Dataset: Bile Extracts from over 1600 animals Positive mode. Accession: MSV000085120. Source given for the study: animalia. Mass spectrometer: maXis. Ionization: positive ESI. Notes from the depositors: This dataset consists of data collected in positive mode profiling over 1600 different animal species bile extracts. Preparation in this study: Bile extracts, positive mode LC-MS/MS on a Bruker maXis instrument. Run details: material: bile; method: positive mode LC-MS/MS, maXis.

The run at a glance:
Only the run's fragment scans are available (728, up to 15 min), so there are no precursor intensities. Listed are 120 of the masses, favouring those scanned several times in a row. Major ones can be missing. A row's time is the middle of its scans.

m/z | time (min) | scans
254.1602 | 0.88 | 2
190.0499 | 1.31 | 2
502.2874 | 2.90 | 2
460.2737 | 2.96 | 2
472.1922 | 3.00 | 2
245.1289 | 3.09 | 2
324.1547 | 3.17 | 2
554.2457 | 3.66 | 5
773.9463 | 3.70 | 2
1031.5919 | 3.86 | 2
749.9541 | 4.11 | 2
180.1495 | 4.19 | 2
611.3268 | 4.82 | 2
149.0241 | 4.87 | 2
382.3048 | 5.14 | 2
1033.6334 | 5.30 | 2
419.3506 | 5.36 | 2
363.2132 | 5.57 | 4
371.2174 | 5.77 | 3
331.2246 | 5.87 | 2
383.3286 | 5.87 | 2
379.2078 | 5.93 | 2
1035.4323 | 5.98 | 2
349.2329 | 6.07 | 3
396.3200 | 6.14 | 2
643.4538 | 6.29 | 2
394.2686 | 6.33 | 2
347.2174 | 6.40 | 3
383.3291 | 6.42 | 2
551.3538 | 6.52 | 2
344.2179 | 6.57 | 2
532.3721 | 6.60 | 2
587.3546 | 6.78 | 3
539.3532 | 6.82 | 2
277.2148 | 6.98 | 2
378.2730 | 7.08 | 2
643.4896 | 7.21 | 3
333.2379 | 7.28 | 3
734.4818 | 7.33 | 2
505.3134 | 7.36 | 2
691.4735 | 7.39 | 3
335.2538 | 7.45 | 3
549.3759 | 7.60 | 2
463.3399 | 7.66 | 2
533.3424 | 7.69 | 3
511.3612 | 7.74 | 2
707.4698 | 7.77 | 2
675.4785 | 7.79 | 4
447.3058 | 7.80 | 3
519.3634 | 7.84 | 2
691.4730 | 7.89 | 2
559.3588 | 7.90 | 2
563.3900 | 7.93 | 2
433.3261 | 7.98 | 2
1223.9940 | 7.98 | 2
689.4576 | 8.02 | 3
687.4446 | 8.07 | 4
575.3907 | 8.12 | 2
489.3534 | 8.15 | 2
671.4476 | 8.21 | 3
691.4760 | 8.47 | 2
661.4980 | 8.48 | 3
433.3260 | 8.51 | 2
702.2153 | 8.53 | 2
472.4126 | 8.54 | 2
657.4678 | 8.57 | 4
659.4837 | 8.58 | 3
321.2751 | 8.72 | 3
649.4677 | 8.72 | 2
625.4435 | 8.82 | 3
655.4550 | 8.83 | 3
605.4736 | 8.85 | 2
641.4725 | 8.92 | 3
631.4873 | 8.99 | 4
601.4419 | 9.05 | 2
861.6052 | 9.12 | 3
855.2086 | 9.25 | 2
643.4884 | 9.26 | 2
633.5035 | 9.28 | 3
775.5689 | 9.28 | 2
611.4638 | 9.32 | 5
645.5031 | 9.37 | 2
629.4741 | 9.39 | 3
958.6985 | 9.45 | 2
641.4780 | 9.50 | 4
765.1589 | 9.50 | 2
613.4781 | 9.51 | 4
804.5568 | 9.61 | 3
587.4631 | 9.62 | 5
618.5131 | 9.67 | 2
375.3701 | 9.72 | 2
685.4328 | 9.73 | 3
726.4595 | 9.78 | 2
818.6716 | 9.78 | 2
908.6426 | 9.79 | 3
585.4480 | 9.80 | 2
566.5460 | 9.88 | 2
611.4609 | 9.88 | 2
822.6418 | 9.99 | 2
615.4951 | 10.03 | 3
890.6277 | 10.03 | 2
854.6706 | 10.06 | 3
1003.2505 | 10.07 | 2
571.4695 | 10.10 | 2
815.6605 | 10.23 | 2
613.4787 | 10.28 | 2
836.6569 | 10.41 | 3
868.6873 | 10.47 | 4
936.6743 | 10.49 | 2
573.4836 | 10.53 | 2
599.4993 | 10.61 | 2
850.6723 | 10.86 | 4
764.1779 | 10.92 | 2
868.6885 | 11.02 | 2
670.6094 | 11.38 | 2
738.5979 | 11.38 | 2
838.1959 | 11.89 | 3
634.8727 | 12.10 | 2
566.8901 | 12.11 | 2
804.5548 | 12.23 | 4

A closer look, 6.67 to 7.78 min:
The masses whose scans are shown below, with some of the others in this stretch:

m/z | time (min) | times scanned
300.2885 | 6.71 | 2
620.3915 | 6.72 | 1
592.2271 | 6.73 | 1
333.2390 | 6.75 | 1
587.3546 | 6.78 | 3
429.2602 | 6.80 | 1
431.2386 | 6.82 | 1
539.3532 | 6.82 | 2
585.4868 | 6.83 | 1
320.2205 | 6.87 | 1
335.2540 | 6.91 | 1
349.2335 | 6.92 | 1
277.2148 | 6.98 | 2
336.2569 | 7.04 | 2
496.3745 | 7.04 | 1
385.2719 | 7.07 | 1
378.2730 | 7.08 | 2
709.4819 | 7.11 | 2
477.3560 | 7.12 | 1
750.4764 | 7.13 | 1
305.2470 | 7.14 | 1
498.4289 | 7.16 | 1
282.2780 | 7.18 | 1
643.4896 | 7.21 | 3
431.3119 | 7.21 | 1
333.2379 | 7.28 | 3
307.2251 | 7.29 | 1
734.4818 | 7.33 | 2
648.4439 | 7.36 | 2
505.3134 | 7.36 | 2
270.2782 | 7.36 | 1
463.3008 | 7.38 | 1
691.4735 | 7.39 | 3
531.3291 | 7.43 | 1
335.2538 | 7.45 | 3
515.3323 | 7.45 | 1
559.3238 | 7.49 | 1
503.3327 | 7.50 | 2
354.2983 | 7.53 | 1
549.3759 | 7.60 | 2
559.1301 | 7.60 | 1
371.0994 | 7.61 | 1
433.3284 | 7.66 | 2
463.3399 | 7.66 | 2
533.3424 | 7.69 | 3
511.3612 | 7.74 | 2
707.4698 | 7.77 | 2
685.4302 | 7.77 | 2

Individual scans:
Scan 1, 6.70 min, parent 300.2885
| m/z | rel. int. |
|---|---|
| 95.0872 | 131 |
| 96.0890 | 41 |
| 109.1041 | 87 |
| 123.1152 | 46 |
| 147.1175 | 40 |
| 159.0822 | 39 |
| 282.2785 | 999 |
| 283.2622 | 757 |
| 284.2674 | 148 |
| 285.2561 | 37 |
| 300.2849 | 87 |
Likely Palmitoylethanolamide, CCCCCCCCCCCCCCCC(=O)NCCO or a close isomer (C18H37NO2, [M+H]+). This scan alone may not settle the call.
Structure candidates for C18H37NO2 [M+H]+, most likely first: Palmitoylethanolamide, CCCCCCCCCCCCCCCC(=O)NCCO, p=0.38; N-(3-hydroxypropyl)pentadecanamide, CCCCCCCCCCCCCCC(=O)NCCCO, p=0.04; none of these, p=0.58
Peaks: 283.2622 C18H35O2+; 282.2785 C18H36NO+

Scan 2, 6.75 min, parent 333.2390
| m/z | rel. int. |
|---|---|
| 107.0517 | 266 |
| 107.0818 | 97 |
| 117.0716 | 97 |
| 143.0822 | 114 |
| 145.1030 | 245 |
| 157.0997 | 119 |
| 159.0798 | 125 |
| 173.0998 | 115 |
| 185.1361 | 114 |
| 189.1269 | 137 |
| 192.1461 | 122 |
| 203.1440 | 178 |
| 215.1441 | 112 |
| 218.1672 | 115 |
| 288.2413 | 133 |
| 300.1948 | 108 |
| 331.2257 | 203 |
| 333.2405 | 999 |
Best ion formula, uncertain: C21H33O3+. This scan alone may not settle the call.

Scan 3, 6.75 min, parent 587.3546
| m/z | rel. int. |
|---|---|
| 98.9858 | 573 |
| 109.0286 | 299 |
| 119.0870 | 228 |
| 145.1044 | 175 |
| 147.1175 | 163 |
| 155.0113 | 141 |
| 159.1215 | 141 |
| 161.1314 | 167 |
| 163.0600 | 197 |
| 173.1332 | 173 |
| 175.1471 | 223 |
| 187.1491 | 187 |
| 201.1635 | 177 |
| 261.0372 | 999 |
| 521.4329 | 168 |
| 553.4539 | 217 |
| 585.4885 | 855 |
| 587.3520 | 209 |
Best ion formula, uncertain: C34H51O8+. This scan alone may not settle the call.

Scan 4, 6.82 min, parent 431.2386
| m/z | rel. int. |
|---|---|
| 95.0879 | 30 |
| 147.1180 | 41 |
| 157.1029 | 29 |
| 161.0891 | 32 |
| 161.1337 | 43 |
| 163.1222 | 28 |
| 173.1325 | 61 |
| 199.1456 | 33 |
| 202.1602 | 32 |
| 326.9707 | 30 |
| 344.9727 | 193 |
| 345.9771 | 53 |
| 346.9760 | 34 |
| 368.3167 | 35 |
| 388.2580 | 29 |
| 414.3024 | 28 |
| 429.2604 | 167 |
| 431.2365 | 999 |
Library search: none. No confident formula. Small ions: 173.1325 C13H17+, 161.1337 C12H17+, 147.1180 C11H15+.

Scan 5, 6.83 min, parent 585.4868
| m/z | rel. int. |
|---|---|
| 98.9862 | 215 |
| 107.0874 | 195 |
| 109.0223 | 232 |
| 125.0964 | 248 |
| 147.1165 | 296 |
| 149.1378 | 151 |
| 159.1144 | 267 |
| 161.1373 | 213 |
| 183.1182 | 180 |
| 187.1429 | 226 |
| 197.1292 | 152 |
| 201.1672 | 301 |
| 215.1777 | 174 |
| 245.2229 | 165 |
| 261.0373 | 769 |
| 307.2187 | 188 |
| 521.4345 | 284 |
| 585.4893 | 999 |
Ion formula C38H65O4+; adduct and structure open. This scan alone may not settle the call. Much of the strong signal is not assigned to this ion.

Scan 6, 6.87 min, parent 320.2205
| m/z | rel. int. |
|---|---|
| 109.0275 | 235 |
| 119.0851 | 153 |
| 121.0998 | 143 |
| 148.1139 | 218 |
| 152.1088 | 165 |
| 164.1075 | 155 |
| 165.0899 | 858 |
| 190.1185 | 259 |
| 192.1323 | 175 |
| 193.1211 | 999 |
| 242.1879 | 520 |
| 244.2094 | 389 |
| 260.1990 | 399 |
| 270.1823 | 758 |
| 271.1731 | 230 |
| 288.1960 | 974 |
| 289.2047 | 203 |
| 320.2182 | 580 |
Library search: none. No confident formula. Losses from the precursor: CH4O to 288.1960. Small ions: 119.0851 C9H11+.

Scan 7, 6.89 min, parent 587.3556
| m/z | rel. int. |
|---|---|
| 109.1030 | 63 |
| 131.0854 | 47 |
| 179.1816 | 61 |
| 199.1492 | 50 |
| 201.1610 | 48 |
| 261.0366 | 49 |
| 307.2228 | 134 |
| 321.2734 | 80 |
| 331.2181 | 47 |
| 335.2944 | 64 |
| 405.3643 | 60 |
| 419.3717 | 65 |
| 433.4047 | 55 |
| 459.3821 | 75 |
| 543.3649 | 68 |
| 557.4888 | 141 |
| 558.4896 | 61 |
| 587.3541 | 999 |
Ion formula C34H51O8+; adduct and structure open. This scan alone may not settle the call.

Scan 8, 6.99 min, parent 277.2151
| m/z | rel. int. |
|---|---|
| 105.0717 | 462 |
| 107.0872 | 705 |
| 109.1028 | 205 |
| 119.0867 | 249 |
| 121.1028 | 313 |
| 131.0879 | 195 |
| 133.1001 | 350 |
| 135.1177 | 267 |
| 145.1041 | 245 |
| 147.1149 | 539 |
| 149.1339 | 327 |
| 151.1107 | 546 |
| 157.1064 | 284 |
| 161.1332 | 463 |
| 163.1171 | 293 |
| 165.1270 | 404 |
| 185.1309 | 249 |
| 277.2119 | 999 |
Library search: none. No confident formula. Small ions: 161.1332 C12H17+, 135.1177 C10H15+.

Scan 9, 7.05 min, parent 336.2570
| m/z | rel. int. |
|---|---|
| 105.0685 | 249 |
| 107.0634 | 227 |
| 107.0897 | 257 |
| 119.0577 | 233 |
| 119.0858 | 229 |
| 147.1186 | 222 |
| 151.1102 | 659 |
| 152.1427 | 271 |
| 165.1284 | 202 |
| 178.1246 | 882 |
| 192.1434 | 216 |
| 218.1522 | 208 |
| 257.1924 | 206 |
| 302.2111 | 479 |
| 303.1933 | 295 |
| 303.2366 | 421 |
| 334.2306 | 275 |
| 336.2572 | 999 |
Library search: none. No confident formula. Small ions: 119.0858 C9H11+.

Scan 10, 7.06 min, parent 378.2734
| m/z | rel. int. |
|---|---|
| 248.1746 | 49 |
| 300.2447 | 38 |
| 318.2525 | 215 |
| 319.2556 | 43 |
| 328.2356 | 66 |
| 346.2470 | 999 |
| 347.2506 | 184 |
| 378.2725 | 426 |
Best ion formula, uncertain: C21H36N3O3+.
Peaks: 378.2725 precursor; 346.2470 C20H32N3O2+; 318.2525 C19H32N3O+; 248.1746 C14H22N3O+

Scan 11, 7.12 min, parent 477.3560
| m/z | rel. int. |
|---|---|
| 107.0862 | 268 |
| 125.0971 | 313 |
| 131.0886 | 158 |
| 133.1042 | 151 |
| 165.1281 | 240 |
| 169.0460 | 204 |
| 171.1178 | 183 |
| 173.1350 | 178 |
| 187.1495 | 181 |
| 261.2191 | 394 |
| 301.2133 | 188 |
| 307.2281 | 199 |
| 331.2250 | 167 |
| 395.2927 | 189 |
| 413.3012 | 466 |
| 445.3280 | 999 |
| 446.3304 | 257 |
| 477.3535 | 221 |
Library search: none. No confident formula. Small ions: 171.1178 C13H15+, 165.1281 C11H17O+, 125.0971 C8H13O+, 107.0862 C8H11+.

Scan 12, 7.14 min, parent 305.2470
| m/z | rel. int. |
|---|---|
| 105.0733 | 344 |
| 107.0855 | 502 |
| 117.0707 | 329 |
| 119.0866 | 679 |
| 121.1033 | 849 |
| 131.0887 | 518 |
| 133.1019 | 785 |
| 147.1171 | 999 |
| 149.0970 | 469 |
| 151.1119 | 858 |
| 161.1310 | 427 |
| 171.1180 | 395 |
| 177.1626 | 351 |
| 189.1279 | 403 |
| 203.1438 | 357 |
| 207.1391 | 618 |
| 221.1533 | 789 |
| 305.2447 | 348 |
Ion formula C20H33O2+; adduct and structure open.
Peaks: 305.2447 precursor; 221.1533 C14H21O2+; 207.1391 C13H19O2+; 203.1438 C14H19O+; 189.1279 C13H17O+; 151.1119 C10H15O+; 149.0970 C10H13O+; 147.1171 C11H15+; 133.1019 C10H13+; 119.0866 C9H11+; 117.0707 C9H9+; 107.0855 C8H11+

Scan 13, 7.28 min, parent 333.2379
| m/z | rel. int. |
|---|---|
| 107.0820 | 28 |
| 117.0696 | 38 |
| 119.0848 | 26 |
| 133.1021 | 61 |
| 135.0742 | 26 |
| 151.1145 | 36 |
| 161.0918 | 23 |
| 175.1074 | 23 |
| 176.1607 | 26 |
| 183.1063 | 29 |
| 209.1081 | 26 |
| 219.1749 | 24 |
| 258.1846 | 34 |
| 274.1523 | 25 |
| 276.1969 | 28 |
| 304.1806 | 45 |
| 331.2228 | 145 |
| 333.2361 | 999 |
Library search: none. No confident formula. Small ions: 161.0918 C6H13N2O3+, 133.1021 C10H13+, 117.0696 C9H9+.

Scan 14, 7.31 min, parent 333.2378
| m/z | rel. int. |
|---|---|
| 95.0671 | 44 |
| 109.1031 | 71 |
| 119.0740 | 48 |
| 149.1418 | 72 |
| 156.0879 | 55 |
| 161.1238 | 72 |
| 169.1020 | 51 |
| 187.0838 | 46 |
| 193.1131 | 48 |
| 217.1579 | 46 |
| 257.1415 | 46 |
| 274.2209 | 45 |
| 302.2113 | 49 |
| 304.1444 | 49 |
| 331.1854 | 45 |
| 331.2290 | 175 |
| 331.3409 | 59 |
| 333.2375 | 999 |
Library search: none. No confident formula.

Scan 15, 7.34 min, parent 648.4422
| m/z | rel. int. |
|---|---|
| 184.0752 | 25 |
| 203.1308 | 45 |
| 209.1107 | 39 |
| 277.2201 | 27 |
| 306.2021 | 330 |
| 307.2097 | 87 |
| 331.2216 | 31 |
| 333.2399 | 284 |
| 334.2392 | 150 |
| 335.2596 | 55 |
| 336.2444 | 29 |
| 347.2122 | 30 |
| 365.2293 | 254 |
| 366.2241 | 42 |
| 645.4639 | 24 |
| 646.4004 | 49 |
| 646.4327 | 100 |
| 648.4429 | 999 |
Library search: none. No confident formula.

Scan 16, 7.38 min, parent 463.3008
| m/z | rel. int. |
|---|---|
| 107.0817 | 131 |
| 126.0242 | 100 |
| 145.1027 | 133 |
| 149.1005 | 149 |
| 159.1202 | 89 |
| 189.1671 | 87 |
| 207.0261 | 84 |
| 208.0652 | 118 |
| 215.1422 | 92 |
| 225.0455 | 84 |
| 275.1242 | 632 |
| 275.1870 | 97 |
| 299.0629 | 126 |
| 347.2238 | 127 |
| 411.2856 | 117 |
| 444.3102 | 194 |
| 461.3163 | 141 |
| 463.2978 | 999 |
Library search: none. No confident formula.

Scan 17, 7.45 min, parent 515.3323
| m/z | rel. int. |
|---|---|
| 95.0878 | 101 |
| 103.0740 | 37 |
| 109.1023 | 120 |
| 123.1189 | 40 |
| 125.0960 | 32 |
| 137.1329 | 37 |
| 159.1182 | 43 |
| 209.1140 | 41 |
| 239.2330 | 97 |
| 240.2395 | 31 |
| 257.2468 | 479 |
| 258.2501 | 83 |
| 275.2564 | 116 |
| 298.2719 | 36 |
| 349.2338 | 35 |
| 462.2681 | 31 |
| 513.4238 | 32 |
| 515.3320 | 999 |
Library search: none. No confident formula. Small ions: 137.1329 C10H17+, 109.1023 C8H13+.

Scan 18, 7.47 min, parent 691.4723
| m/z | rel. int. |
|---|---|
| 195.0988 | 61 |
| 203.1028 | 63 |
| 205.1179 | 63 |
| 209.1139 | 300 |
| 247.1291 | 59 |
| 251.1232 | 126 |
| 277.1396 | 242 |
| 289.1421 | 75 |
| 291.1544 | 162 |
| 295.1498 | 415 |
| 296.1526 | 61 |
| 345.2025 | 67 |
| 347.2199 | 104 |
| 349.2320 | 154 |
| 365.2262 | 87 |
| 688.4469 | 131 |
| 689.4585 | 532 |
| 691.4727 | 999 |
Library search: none. Formula candidates: C35H67N2O11+ 0.10.

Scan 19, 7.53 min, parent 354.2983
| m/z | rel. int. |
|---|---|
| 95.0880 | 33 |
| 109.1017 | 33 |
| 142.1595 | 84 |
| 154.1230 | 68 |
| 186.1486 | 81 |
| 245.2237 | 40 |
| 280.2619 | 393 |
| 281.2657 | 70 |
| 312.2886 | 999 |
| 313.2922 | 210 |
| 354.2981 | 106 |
Ion formula C21H40NO3+; adduct and structure open.
Peaks: 354.2981 precursor; 312.2886 C19H38NO2+; 280.2619 C18H34NO+; 186.1486 C10H20NO2+; 154.1230 C9H16NO+; 142.1595 C9H20N+

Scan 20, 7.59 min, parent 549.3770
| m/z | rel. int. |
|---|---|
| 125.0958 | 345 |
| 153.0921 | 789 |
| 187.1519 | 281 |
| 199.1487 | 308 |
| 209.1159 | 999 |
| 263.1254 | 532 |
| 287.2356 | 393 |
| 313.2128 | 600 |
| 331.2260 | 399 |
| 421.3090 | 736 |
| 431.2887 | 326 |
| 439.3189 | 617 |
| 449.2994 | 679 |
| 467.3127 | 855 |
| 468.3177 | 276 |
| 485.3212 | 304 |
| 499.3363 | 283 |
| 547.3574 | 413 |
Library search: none. No confident formula. Small ions: 153.0921 C9H13O2+.

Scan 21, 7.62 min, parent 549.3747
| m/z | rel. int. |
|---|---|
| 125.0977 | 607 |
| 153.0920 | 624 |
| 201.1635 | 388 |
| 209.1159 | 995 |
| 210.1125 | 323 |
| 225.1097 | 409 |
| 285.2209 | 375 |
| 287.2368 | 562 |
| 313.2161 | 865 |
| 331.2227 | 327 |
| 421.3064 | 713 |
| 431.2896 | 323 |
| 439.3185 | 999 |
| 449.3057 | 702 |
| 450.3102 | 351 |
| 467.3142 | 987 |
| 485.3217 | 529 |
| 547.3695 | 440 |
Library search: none. Formula candidates: C30H54NaO7+ 0.21. Small ions: 153.0920 C9H13O2+.

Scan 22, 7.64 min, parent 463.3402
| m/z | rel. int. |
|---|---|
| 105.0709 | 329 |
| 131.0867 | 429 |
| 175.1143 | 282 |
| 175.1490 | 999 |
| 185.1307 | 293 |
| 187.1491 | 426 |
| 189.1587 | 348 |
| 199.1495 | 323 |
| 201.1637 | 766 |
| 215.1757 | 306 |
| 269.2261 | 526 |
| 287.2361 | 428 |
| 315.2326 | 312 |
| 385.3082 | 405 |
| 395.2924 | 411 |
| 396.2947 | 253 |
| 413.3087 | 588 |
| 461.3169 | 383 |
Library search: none. No confident formula. Small ions: 131.0867 C10H11+, 105.0709 C8H9+.

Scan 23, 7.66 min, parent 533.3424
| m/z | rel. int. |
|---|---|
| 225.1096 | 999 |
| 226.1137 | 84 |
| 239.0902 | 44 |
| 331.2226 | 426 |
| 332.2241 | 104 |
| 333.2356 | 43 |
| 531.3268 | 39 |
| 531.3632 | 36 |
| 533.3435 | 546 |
C29H50NaO7+; most likely C29H50O7 as [M+Na]+. No structure assigned. This scan alone may not settle the call.
Peaks: 533.3435 precursor; 331.2226 C19H32NaO3+; 225.1096 C10H18NaO4+

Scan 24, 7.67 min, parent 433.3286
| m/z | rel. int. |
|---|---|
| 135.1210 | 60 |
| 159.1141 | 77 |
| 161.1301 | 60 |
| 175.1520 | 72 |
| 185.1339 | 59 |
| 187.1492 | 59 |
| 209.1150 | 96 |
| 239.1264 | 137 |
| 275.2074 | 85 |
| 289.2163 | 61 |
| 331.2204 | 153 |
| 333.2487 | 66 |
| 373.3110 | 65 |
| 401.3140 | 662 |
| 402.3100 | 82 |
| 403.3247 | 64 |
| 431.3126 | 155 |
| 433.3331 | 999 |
Best ion formula, uncertain: C27H45O4+.

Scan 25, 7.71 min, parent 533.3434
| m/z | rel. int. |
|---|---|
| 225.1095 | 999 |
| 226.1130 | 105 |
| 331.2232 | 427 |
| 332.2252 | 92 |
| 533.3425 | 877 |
C29H50NaO7+; most likely C29H50O7 as [M+Na]+. No structure assigned.
Peaks: 533.3425 precursor; 331.2232 C19H32NaO3+; 225.1095 C10H18NaO4+

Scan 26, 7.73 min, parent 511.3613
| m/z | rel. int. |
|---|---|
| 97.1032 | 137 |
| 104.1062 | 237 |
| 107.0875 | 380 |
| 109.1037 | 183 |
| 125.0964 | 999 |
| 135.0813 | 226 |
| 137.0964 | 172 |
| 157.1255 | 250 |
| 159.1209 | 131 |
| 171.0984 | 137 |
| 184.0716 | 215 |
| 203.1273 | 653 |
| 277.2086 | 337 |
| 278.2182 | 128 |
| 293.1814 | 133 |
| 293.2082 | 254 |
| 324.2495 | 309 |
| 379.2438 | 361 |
Elutes with scan 23, and the two masses fit one molecule, C29H50O7, as [M+Na]+ there and [M+H]+ here. So this ion is probably C29H51O7+.

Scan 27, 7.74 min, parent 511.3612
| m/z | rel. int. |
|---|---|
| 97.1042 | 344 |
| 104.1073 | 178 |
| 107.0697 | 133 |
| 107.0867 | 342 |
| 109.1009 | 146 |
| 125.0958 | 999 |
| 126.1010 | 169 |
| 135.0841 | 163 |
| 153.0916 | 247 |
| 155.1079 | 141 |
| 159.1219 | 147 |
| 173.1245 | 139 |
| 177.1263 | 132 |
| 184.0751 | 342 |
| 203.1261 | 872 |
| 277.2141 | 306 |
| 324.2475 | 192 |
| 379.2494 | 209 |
Elutes with scan 23, and the two masses fit one molecule, C29H50O7, as [M+Na]+ there and [M+H]+ here. Going by this scan only: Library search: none. No confident formula. Small ions: 109.1009 C8H13+, 107.0867 C8H11+, 107.0697 C4H11O3+, 104.1073 C5H14NO+.

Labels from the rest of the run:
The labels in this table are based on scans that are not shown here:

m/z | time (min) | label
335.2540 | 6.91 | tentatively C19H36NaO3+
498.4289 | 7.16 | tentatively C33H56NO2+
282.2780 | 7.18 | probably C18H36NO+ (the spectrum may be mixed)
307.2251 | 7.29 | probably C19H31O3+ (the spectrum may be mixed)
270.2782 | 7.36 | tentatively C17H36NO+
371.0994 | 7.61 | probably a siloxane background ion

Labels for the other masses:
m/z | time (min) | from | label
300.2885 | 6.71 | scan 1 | likely Palmitoylethanolamide or an isomer, C18H37NO2 [M+H]+
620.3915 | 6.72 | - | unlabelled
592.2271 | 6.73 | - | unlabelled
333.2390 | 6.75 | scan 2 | tentatively C21H33O3+
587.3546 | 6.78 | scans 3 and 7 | tentatively C34H51O8+
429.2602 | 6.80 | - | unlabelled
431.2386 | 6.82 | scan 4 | unlabelled
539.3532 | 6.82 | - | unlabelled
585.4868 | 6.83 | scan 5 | probably C38H65O4+ (the spectrum may be mixed)
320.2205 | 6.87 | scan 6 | unlabelled
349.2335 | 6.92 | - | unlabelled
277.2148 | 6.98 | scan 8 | unlabelled
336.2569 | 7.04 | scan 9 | unlabelled
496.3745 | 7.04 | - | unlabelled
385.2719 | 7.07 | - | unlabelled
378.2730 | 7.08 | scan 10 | tentatively C21H36N3O3+
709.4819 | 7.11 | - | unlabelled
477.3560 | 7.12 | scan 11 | unlabelled
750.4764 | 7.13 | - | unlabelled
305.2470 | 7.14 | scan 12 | C20H33O2+
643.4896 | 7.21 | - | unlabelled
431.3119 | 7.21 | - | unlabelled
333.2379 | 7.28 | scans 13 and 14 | unlabelled
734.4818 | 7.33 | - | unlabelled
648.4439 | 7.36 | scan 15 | unlabelled
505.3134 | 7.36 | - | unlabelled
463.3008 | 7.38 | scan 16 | unlabelled
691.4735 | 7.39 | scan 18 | unlabelled
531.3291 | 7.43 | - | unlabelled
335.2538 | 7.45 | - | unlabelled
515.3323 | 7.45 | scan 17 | unlabelled
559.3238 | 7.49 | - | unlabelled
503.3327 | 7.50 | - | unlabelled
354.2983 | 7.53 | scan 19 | C21H40NO3+
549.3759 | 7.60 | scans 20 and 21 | unlabelled
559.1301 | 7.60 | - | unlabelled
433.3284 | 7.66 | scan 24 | tentatively C27H45O4+
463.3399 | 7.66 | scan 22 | unlabelled
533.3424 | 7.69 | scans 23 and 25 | probably C29H50O7 [M+Na]+
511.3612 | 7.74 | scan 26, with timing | probably [M+H]+ of the molecule that gives 533.3424 (C29H50O7)
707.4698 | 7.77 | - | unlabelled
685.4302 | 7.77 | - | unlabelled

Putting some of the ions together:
- At 7.69 min, 2 masses probably come from one molecule, C29H50O7: 533.3424 [M+Na]+ and 511.3612 [M+H]+.